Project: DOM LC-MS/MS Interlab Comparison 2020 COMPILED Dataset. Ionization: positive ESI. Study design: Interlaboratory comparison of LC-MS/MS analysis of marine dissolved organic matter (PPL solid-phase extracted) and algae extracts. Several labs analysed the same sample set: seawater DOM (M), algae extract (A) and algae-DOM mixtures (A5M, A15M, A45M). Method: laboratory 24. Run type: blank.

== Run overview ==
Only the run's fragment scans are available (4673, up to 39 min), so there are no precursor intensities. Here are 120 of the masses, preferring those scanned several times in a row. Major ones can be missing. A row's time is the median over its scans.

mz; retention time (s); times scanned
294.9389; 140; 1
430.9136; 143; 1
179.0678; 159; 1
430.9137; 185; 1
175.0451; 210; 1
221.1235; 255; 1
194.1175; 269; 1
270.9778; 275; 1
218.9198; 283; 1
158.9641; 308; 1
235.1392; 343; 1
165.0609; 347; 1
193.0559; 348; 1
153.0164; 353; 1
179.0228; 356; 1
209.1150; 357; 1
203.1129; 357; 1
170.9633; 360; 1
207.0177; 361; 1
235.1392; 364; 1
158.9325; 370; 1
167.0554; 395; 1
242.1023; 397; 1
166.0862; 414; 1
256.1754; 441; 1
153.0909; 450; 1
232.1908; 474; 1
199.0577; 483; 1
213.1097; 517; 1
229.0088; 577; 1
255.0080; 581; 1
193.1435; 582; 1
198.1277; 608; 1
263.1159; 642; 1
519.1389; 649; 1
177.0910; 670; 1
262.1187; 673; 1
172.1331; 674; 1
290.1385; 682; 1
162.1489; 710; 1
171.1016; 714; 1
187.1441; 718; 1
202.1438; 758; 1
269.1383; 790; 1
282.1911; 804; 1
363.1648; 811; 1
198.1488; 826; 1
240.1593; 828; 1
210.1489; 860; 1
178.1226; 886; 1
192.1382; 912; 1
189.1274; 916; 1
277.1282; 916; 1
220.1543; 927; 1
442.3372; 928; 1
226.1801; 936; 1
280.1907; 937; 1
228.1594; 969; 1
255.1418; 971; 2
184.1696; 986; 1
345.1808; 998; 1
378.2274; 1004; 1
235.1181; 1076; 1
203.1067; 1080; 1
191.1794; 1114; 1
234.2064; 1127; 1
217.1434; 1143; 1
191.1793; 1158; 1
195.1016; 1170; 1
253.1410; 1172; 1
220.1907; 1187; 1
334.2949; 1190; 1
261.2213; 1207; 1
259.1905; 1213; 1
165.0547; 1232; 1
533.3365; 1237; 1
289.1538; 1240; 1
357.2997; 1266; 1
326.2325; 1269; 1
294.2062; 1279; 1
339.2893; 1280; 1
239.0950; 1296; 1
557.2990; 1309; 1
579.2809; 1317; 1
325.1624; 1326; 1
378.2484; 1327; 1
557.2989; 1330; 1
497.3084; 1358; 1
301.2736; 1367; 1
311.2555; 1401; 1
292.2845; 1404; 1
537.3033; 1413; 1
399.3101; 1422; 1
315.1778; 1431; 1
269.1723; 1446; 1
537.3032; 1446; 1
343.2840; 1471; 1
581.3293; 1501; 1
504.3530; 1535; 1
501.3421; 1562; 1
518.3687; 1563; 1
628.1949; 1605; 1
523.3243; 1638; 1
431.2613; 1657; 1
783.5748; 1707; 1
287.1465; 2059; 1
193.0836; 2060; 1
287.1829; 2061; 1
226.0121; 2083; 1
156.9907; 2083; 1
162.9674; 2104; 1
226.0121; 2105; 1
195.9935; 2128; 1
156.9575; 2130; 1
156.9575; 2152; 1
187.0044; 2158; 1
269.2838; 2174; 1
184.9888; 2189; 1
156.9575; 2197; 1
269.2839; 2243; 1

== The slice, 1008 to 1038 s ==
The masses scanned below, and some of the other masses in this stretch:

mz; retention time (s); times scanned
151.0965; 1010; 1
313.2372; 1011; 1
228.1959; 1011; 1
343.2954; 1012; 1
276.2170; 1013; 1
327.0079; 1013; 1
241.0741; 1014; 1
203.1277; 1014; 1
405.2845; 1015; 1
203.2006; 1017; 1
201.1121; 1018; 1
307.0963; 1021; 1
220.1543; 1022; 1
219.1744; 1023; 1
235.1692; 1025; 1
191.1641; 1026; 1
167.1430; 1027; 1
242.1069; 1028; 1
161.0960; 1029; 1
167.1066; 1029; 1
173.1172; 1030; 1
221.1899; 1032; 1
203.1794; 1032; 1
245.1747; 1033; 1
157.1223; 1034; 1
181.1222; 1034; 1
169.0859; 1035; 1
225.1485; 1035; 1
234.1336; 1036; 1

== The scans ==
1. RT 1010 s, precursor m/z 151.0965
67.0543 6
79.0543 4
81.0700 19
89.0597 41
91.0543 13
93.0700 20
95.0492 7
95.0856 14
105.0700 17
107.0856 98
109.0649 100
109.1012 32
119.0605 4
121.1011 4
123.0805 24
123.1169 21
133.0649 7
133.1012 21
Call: Likely formula C6H14O4 ([M+H]+, ion C6H15O4+). Some main peaks are unassigned, so the spectrum may be mixed.

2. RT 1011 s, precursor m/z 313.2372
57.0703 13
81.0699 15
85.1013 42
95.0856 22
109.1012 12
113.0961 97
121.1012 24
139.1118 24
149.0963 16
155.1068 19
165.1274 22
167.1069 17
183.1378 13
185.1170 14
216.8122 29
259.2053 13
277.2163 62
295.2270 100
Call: Composition C18H33O4+; not identified further. (p = 0.99).
Peaks: 57.0703 C4H9+; 81.0699 C6H9+; 85.1013 C6H13+; 95.0856 C7H11+; 109.1012 C8H13+; 113.0961 C7H13O+; 121.1012 C9H13+ loss of C9H20O4; 139.1118 C9H15O+ loss of C9H18O3; 149.0963 C10H13O+; 155.1068 C9H15O2+ loss of C9H18O2; 165.1274 C11H17O+ loss of C7H16O3; 167.1069 C10H15O2+ loss of C8H18O2; 183.1378 C11H19O2+ loss of C7H14O2; 185.1170 C10H17O3+ loss of C8H16O; 259.2053 C18H27O+ loss of 3 H2O; 277.2163 C18H29O2+ loss of 2 H2O; 295.2270 C18H31O3+ loss of H2O

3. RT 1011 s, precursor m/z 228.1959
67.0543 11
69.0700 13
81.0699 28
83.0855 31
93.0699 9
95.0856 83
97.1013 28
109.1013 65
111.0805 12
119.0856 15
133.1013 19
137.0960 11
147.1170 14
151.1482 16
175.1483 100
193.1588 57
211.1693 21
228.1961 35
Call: Composition C13H26NO2+; not identified further. (p = 1.00). Class: Fatty Acyls.
Peaks: 67.0543 C5H7+ loss of C8H19NO2; 69.0700 C5H9+ loss of C8H17NO2; 81.0699 C6H9+ loss of C7H17NO2; 83.0855 C6H11+ loss of C7H15NO2; 93.0699 C7H9+; 95.0856 C7H11+ loss of C6H15NO2; 97.1013 C7H13+ loss of C6H13NO2; 109.1013 C8H13+ loss of C5H13NO2; 111.0805 C7H11O+ loss of C6H15NO; 119.0856 C9H11+; 133.1013 C10H13+; 147.1170 C11H15+; 151.1482 C11H19+ loss of C2H7NO2; 175.1483 C13H19+ loss of 2 H2O + NH3; 193.1588 C13H21O+ loss of H2O + NH3; 211.1693 C13H23O2+ loss of NH3; 228.1961 precursor

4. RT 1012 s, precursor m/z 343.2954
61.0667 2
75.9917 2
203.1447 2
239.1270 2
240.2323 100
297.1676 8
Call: Composition C19H39N2O3+; not identified further. (p = 1.00). Class: Carboxylic acids and derivatives.
Peaks: 240.2323 C15H30NO+ loss of C4H9NO2

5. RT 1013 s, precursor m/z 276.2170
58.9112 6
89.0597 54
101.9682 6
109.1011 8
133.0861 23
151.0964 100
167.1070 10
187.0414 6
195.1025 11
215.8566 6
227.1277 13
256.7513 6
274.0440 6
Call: Formula candidates: C14H30NO4+, score 0.72. Assuming C14H30NO4+: assigned product ions: 151.0964 C6H15O4+, 109.1011 C8H13+.

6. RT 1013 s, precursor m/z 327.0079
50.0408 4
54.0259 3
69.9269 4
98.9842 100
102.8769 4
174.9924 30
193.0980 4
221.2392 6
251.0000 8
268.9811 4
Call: Best ion formula, uncertain: C9H19Cl3O4P+. (p = 0.80).
Chance of each structure for C9H18Cl3O4P [M+H]+: Tris(2-chloropropyl) phosphate, CC(Cl)COP(=O)(OCC(C)Cl)OCC(C)Cl (0.19); Tris(1-chloro-2-propyl)phosphate, CC(CCl)OP(=O)(OC(C)CCl)OC(C)CCl (0.17); bis(1-chloropropan-2-yl) 2-chloropropyl phosphate, CC(Cl)COP(=O)(OC(C)CCl)OC(C)CCl (0.06); 1-chloropropan-2-yl bis(2-chloropropyl) phosphate, CC(Cl)COP(=O)(OCC(C)Cl)OC(C)CCl (0.04); Tris(3-chloropropyl) phosphate, O=P(OCCCCl)(OCCCCl)OCCCCl (0.04); other (0.50)

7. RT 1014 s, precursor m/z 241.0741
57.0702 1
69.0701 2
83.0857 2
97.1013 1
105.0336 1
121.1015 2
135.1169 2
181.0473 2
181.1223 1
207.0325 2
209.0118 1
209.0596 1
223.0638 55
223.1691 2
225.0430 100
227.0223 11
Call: Likely siloxane background ion. (p = 0.95)

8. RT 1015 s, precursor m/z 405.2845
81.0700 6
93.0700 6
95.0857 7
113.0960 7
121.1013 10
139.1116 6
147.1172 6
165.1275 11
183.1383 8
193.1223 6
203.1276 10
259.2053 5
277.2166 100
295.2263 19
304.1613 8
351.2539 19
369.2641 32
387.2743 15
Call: Tentatively the lipid MG 18:1;O3 (C21H40O7, [M+H]+). (p = 0.57).
Peaks: 81.0700 C6H9+; 93.0700 C7H9+; 95.0857 C7H11+; 113.0960 C7H13O+; 121.1013 C9H13+; 139.1116 C9H15O+; 147.1172 C11H15+; 165.1275 C11H17O+; 183.1383 C11H19O2+; 193.1223 C12H17O2+; 203.1276 C10H19O4+; 259.2053 C18H27O+; 277.2166 C18H29O2+; 295.2263 C18H31O3+; 351.2539 C21H35O4+ loss of 3 H2O; 369.2641 C21H37O5+ loss of 2 H2O; 387.2743 C21H39O6+ loss of H2O

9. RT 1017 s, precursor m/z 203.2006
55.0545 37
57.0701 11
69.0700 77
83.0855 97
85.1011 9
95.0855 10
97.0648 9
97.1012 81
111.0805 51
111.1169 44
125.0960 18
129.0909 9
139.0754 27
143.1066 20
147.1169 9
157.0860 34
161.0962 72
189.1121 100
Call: Likely formula C12H26O2 ([M+H]+, ion C12H27O2+). (p = 0.86).
Peaks: 55.0545 C4H7+; 57.0701 C4H9+ loss of C8H18O2; 69.0700 C5H9+; 83.0855 C6H11+; 85.1011 C6H13+ loss of C6H14O2; 95.0855 C7H11+; 97.1012 C7H13+; 111.1169 C8H15+
Chance of each structure for C12H26O2 [M+H]+: 1,1-Dimethoxydecane, CCCCCCCCCC(OC)OC (0.25); 1,12-Dodecanediol, OCCCCCCCCCCCCO (0.13); 1,2-dodecanediol, CCCCCCCCCCC(O)CO (0.04); other (0.58)

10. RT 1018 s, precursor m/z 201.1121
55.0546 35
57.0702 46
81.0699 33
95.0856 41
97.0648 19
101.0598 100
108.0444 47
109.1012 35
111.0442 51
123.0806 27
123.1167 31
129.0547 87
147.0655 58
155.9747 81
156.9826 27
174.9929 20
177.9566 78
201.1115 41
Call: The ion at 101.0598 would be the monomer if this is a proton-bound dimer. Precursor loses C6H10O4 to 55.0546. By mass alone: 147.0655 C6H11O4+, 129.0547 C6H9O3+, 123.1167 C9H15+, 123.0806 C8H11O+, 111.0442 C6H7O2+, 109.1012 C8H13+, 101.0598 C5H9O2+, 97.0648 C6H9O+, 95.0856 C7H11+, 81.0699 C6H9+, 57.0702 C4H9+, 55.0546 C4H7+.

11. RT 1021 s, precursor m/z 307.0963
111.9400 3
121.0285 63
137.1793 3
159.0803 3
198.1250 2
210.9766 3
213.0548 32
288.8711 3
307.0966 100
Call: Composition C19H15O4+; not identified further. (p = 0.99).
Peaks: 121.0285 C7H5O2+ loss of C12H10O2; 159.0803 C11H11O+ loss of C8H4O3; 213.0548 C13H9O3+ loss of C6H6O; 307.0966 precursor

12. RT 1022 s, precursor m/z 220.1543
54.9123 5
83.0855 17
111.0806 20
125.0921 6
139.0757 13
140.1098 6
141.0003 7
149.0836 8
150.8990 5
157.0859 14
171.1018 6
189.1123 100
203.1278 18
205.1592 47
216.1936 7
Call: Likely formula C10H18O4 ([M+NH4]+, ion C10H22NO4+). (p = 0.94).
Peaks: 83.0855 C6H11+ loss of C4H11NO4; 111.0806 C7H11O+; 139.0757 C8H11O2+; 157.0859 C8H13O3+; 171.1018 C9H15O3+; 189.1123 C9H17O4+ loss of CH5N; 203.1278 C10H19O4+ loss of NH3
Chance of each structure for C10H18O4 [M+NH4]+: Dimethyl suberate, COC(=O)CCCCCCC(=O)OC (0.43); COC(=O)CCCCCCCC(=O)O (0.04); Sebacic acid, O=C(O)CCCCCCCCC(=O)O (0.03); other (0.50)

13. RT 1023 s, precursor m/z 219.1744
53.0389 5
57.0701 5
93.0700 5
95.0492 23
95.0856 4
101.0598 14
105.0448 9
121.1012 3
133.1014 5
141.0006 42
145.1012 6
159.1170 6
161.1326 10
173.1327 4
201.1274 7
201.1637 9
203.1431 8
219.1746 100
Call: Composition C15H23O+; not identified further. (p = 1.00).
Peaks: 53.0389 C4H5+ loss of C11H18O; 57.0701 C4H9+ loss of C11H14O; 93.0700 C7H9+ loss of C8H14O; 95.0492 C6H7O+ loss of C9H16; 95.0856 C7H11+ loss of C8H12O; 121.1012 C9H13+ loss of C6H10O; 133.1014 C10H13+ loss of C5H10O; 145.1012 C11H13+ loss of C4H10O; 159.1170 C12H15+ loss of C3H8O; 161.1326 C12H17+ loss of C3H6O; 173.1327 C13H17+ loss of C2H6O; 201.1637 C15H21+ loss of H2O; 203.1431 C14H19O+ loss of CH4; 219.1746 precursor

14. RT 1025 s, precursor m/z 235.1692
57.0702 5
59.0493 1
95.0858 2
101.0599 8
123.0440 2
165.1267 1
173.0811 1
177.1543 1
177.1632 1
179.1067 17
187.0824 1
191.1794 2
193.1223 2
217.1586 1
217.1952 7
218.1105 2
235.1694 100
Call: Likely formula C15H22O2 ([M+H]+, ion C15H23O2+). (p = 0.98).
Peaks: 57.0702 C4H9+ loss of C11H14O2; 59.0493 C3H7O+ loss of C12H16O; 95.0858 C7H11+ loss of C8H12O2; 101.0599 C5H9O2+ loss of C10H14; 123.0440 C7H7O2+ loss of C8H16; 165.1267 C11H17O+ loss of C4H6O; 177.1632 C13H21+ loss of C2H2O2; 179.1067 C11H15O2+ loss of C4H8; 191.1794 C14H23+ loss of CO2; 193.1223 C12H17O2+ loss of C3H6; 217.1586 C15H21O+ loss of H2O; 235.1694 precursor
Chance of each structure for C15H22O2 [M+H]+: 3,5-Ditert-butyl-4-hydroxybenzaldehyde, CC(C)(C)c1cc(C=O)cc(C(C)(C)C)c1O (0.37); 3,5-Di-tert-butylsalicylaldehyde, CC(C)(C)c1cc(C=O)c(O)c(C(C)(C)C)c1 (0.07); other (0.56)

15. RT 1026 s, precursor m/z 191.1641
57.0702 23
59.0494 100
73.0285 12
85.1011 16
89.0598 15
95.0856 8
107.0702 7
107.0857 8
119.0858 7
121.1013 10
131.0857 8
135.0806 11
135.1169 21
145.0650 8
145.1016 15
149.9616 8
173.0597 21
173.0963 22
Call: Likely formula C10H22O3 ([M+H]+, ion C10H23O3+). (p = 0.95). Class: Organooxygen compounds.
Peaks: 57.0702 C4H9+ loss of C6H14O3; 59.0494 C3H7O+ loss of C7H16O2; 73.0285 C3H5O2+; 85.1011 C6H13+ loss of C4H10O3; 89.0598 C4H9O2+ loss of C6H14O; 95.0856 C7H11+; 107.0702 C4H11O3+ loss of C6H12; 107.0857 C8H11+; 121.1013 C9H13+

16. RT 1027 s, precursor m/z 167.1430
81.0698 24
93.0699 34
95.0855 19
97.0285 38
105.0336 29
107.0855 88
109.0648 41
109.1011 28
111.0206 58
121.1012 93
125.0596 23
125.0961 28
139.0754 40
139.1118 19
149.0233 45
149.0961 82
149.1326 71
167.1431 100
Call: Composition C11H19O+; not identified further. (p = 1.00).
Peaks: 81.0698 C6H9+ loss of C5H10O; 93.0699 C7H9+ loss of C4H10O; 95.0855 C7H11+ loss of C4H8O; 107.0855 C8H11+ loss of C3H8O; 109.0648 C7H9O+ loss of C4H10; 109.1011 C8H13+ loss of C3H6O; 121.1012 C9H13+ loss of C2H6O; 125.0961 C8H13O+ loss of C3H6; 139.1118 C9H15O+ loss of C2H4; 149.1326 C11H17+ loss of H2O; 167.1431 precursor

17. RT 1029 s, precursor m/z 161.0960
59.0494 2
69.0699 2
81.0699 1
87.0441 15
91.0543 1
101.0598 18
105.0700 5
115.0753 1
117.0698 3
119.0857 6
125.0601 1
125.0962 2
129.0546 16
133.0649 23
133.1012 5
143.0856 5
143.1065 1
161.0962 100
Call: Composition C11H13O+; not identified further. (p = 0.94).
Peaks: 59.0494 C3H7O+ loss of C8H6; 69.0699 C5H9+ loss of C6H4O; 81.0699 C6H9+ loss of C5H4O; 91.0543 C7H7+ loss of C4H6O; 105.0700 C8H9+ loss of C3H4O; 117.0698 C9H9+ loss of C2H4O; 119.0857 C9H11+ loss of C2H2O; 133.0649 C9H9O+ loss of C2H4; 133.1012 C10H13+ loss of CO; 143.0856 C11H11+ loss of H2O; 161.0962 precursor

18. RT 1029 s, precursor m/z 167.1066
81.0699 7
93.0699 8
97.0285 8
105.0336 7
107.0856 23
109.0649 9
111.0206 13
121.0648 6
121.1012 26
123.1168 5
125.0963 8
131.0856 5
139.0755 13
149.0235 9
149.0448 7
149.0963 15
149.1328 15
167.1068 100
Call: Composition C10H15O2+; not identified further. May be an in-source fragment. (p = 1.00).
Peaks: 81.0699 C6H9+ loss of C4H6O2; 93.0699 C7H9+ loss of C3H6O2; 97.0285 C5H5O2+ loss of C5H10; 105.0336 C7H5O+; 107.0856 C8H11+ loss of C2H4O2; 109.0649 C7H9O+ loss of C3H6O; 121.0648 C8H9O+ loss of C2H6O; 121.1012 C9H13+ loss of CH2O2; 123.1168 C9H15+ loss of CO2; 125.0963 C8H13O+ loss of C2H2O; 131.0856 C10H11+ loss of 2 H2O; 139.0755 C8H11O2+ loss of C2H4; 149.0963 C10H13O+ loss of H2O; 167.1068 precursor

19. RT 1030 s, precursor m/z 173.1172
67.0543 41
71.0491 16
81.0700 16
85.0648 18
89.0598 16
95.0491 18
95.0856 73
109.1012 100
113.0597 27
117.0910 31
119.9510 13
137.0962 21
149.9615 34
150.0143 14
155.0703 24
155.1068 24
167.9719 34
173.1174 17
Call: Composition C9H17O3+; not identified further. (p = 1.00).
Peaks: 67.0543 C5H7+ loss of C4H10O3; 71.0491 C4H7O+ loss of C5H10O2; 81.0700 C6H9+ loss of C3H8O3; 85.0648 C5H9O+ loss of C4H8O2; 89.0598 C4H9O2+ loss of C5H8O; 95.0491 C6H7O+; 95.0856 C7H11+ loss of C2H6O3; 109.1012 C8H13+ loss of CH2O2 + H2O; 113.0597 C6H9O2+ loss of C3H8O; 117.0910 C6H13O2+ loss of C3H4O; 137.0962 C9H13O+ loss of 2 H2O; 155.1068 C9H15O2+ loss of H2O; 173.1174 precursor

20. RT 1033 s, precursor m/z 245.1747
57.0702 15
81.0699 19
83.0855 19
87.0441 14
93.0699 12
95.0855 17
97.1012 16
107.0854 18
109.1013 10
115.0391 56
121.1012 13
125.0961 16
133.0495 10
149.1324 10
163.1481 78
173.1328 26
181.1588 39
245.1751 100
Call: Likely formula C13H24O4 ([M+H]+, ion C13H25O4+). (p = 1.00). Class: Fatty Acyls.
Peaks: 57.0702 C4H9+ loss of C9H16O4; 81.0699 C6H9+ loss of C7H16O4; 83.0855 C6H11+ loss of C7H14O4; 87.0441 C4H7O2+ loss of C9H18O2; 93.0699 C7H9+; 95.0855 C7H11+ loss of C6H14O4; 97.1012 C7H13+ loss of C6H12O4; 107.0854 C8H11+; 109.1013 C8H13+ loss of C5H12O4; 115.0391 C5H7O3+ loss of C8H18O; 121.1012 C9H13+; 125.0961 C8H13O+ loss of C5H12O3; 133.0495 C5H9O4+ loss of C8H16; 149.1324 C11H17+; 163.1481 C12H19+; 173.1328 C13H17+; 181.1588 C12H21O+ loss of CH2O2 + H2O; 245.1751 precursor
Chance of each structure for C13H24O4 [M+H]+: Brassylic acid, O=C(O)CCCCCCCCCCCC(=O)O (0.46); other (0.54)

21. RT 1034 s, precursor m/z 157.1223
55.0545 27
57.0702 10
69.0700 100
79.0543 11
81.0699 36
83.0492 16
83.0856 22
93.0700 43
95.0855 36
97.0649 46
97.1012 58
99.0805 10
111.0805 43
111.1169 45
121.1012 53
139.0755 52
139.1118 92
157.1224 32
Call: Likely formula C9H16O2 ([M+H]+, ion C9H17O2+). (p = 0.93). Class: Lactones.
Peaks: 55.0545 C4H7+ loss of C5H10O2; 57.0702 C4H9+ loss of C5H8O2; 69.0700 C5H9+ loss of C4H8O2; 79.0543 C6H7+; 81.0699 C6H9+ loss of C3H8O2; 83.0492 C5H7O+ loss of C4H10O; 83.0856 C6H11+ loss of C3H6O2; 93.0700 C7H9+; 95.0855 C7H11+ loss of C2H6O2; 97.0649 C6H9O+ loss of C3H8O; 97.1012 C7H13+ loss of C2H4O2; 99.0805 C6H11O+ loss of C3H6O; 111.0805 C7H11O+ loss of C2H6O; 111.1169 C8H15+ loss of CH2O2; 121.1012 C9H13+ loss of 2 H2O; 139.1118 C9H15O+ loss of H2O; 157.1224 precursor
Chance of each structure for C9H16O2 [M+H]+: Delta-nonalactone, CCCCC1CCCC(=O)O1 (0.10); Allyl hexanoate, C=CCOC(=O)CCCCC (0.08); Hept-trans-2-en-1-yl acetate, CCCCC=CCOC(C)=O (0.06); 8-ethyloxocan-2-one, CCC1CCCCCC(=O)O1 (0.06); -Nonanolactone, CCCCCC1CCC(=O)O1 (0.05); other (0.65)

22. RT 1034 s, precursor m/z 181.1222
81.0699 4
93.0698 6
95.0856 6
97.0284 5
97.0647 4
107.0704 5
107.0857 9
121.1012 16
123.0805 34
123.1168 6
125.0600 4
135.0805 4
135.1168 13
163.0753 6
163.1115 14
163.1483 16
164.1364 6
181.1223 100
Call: Composition C11H17O2+; not identified further. (p = 1.00).
Peaks: 81.0699 C6H9+ loss of C5H8O2; 93.0698 C7H9+ loss of C4H8O2; 95.0856 C7H11+ loss of C4H6O2; 97.0284 C5H5O2+ loss of C6H12; 97.0647 C6H9O+ loss of C5H8O; 107.0857 C8H11+ loss of C3H6O2; 121.1012 C9H13+ loss of C2H4O2; 123.0805 C8H11O+ loss of C3H6O; 123.1168 C9H15+ loss of C2H2O2; 125.0600 C7H9O2+ loss of C4H8; 135.0805 C9H11O+ loss of C2H6O; 135.1168 C10H15+ loss of CH2O2; 163.1115 C11H15O+ loss of H2O; 181.1223 precursor
Chance of each structure for C11H16O2 [M+H]+: Dihydroactinidiolide, CC1(C)CCCC2(C)OC(=O)C=C12 (0.09); CC1=C(C)C2(C)CC(=O)OC2(C)C1 (0.04); other (0.87)

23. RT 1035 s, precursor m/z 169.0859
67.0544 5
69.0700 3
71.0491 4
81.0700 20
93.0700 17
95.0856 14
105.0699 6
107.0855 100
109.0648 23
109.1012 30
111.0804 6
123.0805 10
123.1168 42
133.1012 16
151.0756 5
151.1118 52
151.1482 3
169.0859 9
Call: Likely formula C9H12O3 ([M+H]+, ion C9H13O3+). (p = 0.92).
Peaks: 67.0544 C5H7+ loss of C4H6O3; 71.0491 C4H7O+ loss of C5H6O2; 81.0700 C6H9+ loss of C3H4O3; 93.0700 C7H9+ loss of C2H4O3; 95.0856 C7H11+ loss of C2H2O3; 105.0699 C8H9+ loss of CH2O2 + H2O; 107.0855 C8H11+ loss of CH2O3; 109.0648 C7H9O+ loss of C2H4O2; 111.0804 C7H11O+ loss of C2H2O2; 123.0805 C8H11O+ loss of CH2O2; 151.0756 C9H11O2+ loss of H2O; 169.0859 precursor

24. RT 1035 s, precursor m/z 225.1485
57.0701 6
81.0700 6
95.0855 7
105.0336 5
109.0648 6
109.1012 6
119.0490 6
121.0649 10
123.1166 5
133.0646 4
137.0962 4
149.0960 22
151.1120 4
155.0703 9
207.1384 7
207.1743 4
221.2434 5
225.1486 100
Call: Composition C13H21O3+; not identified further. (p = 1.00).
Peaks: 57.0701 C4H9+ loss of C9H12O3; 81.0700 C6H9+ loss of C7H12O3; 95.0855 C7H11+ loss of C6H10O3; 105.0336 C7H5O+; 109.0648 C7H9O+ loss of C6H12O2; 109.1012 C8H13+ loss of C5H8O3; 119.0490 C8H7O+; 121.0649 C8H9O+ loss of C5H12O2; 123.1166 C9H15+ loss of C4H6O3; 137.0962 C9H13O+ loss of C4H8O2; 149.0960 C10H13O+ loss of C3H8O2; 151.1120 C10H15O+ loss of C3H6O2; 155.0703 C8H11O3+ loss of C5H10; 207.1384 C13H19O2+ loss of H2O; 225.1486 precursor

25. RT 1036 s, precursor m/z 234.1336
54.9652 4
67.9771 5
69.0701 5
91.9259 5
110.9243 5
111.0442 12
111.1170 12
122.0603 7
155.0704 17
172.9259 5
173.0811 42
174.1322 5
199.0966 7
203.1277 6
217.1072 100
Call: Lactone G (AA-DEG), O=C1CCCCC(=O)OCCOCCO1 or a close isomer (C10H16O5, [M+NH4]+). (p = 0.91).
Peaks: 69.0701 C5H9+ loss of C5H11NO5; 111.0442 C6H7O2+; 111.1170 C8H15+ loss of C2H5NO5; 155.0704 C8H11O3+; 173.0811 C8H13O4+ loss of C2H7NO; 199.0966 C10H15O4+ loss of H2O + NH3; 217.1072 C10H17O5+ loss of NH3
Chance of each structure for C10H16O5 [M+NH4]+: Lactone G (AA-DEG), O=C1CCCCC(=O)OCCOCCO1 (0.44); other (0.56)

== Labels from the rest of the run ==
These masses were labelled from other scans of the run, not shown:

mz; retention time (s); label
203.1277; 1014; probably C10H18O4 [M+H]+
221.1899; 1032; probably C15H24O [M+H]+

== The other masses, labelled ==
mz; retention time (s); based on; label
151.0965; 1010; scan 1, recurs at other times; probably C6H14O4 [M+H]+ (the spectrum may be mixed) (perhaps background, or a peak's tail)
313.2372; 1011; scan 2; C18H33O4+
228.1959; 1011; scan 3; C13H26NO2+
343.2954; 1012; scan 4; C19H39N2O3+
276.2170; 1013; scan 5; unknown
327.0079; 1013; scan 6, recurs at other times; tentatively C9H19Cl3O4P+ (perhaps background, or a peak's tail)
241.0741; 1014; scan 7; probably a siloxane background ion
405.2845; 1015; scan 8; tentatively MG 18:1;O3, C21H40O7 [M+H]+
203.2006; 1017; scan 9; probably C12H26O2 [M+H]+
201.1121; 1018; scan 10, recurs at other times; unknown (perhaps background, or a peak's tail)
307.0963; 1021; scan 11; C19H15O4+
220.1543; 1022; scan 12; probably C10H18O4 [M+NH4]+
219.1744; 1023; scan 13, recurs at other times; C15H23O+ (perhaps background, or a peak's tail)
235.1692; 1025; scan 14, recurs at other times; probably C15H22O2 [M+H]+ (perhaps background, or a peak's tail)
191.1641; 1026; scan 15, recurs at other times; probably C10H22O3 [M+H]+ (perhaps background, or a peak's tail)
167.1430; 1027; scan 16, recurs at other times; C11H19O+ (perhaps background, or a peak's tail)
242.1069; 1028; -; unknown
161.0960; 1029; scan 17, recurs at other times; C11H13O+ (perhaps background, or a peak's tail)
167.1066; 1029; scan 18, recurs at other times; C10H15O2+ (perhaps background, or a peak's tail)
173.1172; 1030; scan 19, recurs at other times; C9H17O3+ (perhaps background, or a peak's tail)
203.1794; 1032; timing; probably [M+H-H2O]+ of the molecule that gives 221.1899 (C15H24O)
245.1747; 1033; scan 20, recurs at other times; probably C13H24O4 [M+H]+ (perhaps background, or a peak's tail)
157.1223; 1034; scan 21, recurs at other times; probably C9H16O2 [M+H]+ (perhaps background, or a peak's tail)
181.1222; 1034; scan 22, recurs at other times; C11H17O2+ (perhaps background, or a peak's tail)
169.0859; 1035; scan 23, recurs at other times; probably C9H12O3 [M+H]+ (perhaps background, or a peak's tail)
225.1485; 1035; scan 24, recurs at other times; C13H21O3+ (perhaps background, or a peak's tail)
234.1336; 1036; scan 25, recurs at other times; Lactone G (AA-DEG) or an isomer, C10H16O5 [M+NH4]+, usually a lab contaminant (perhaps background, or a peak's tail)

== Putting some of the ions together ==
- At 1032 s, 2 masses probably come from one molecule, C15H24O: 221.1899 [M+H]+ and 203.1794 [M+H-H2O]+.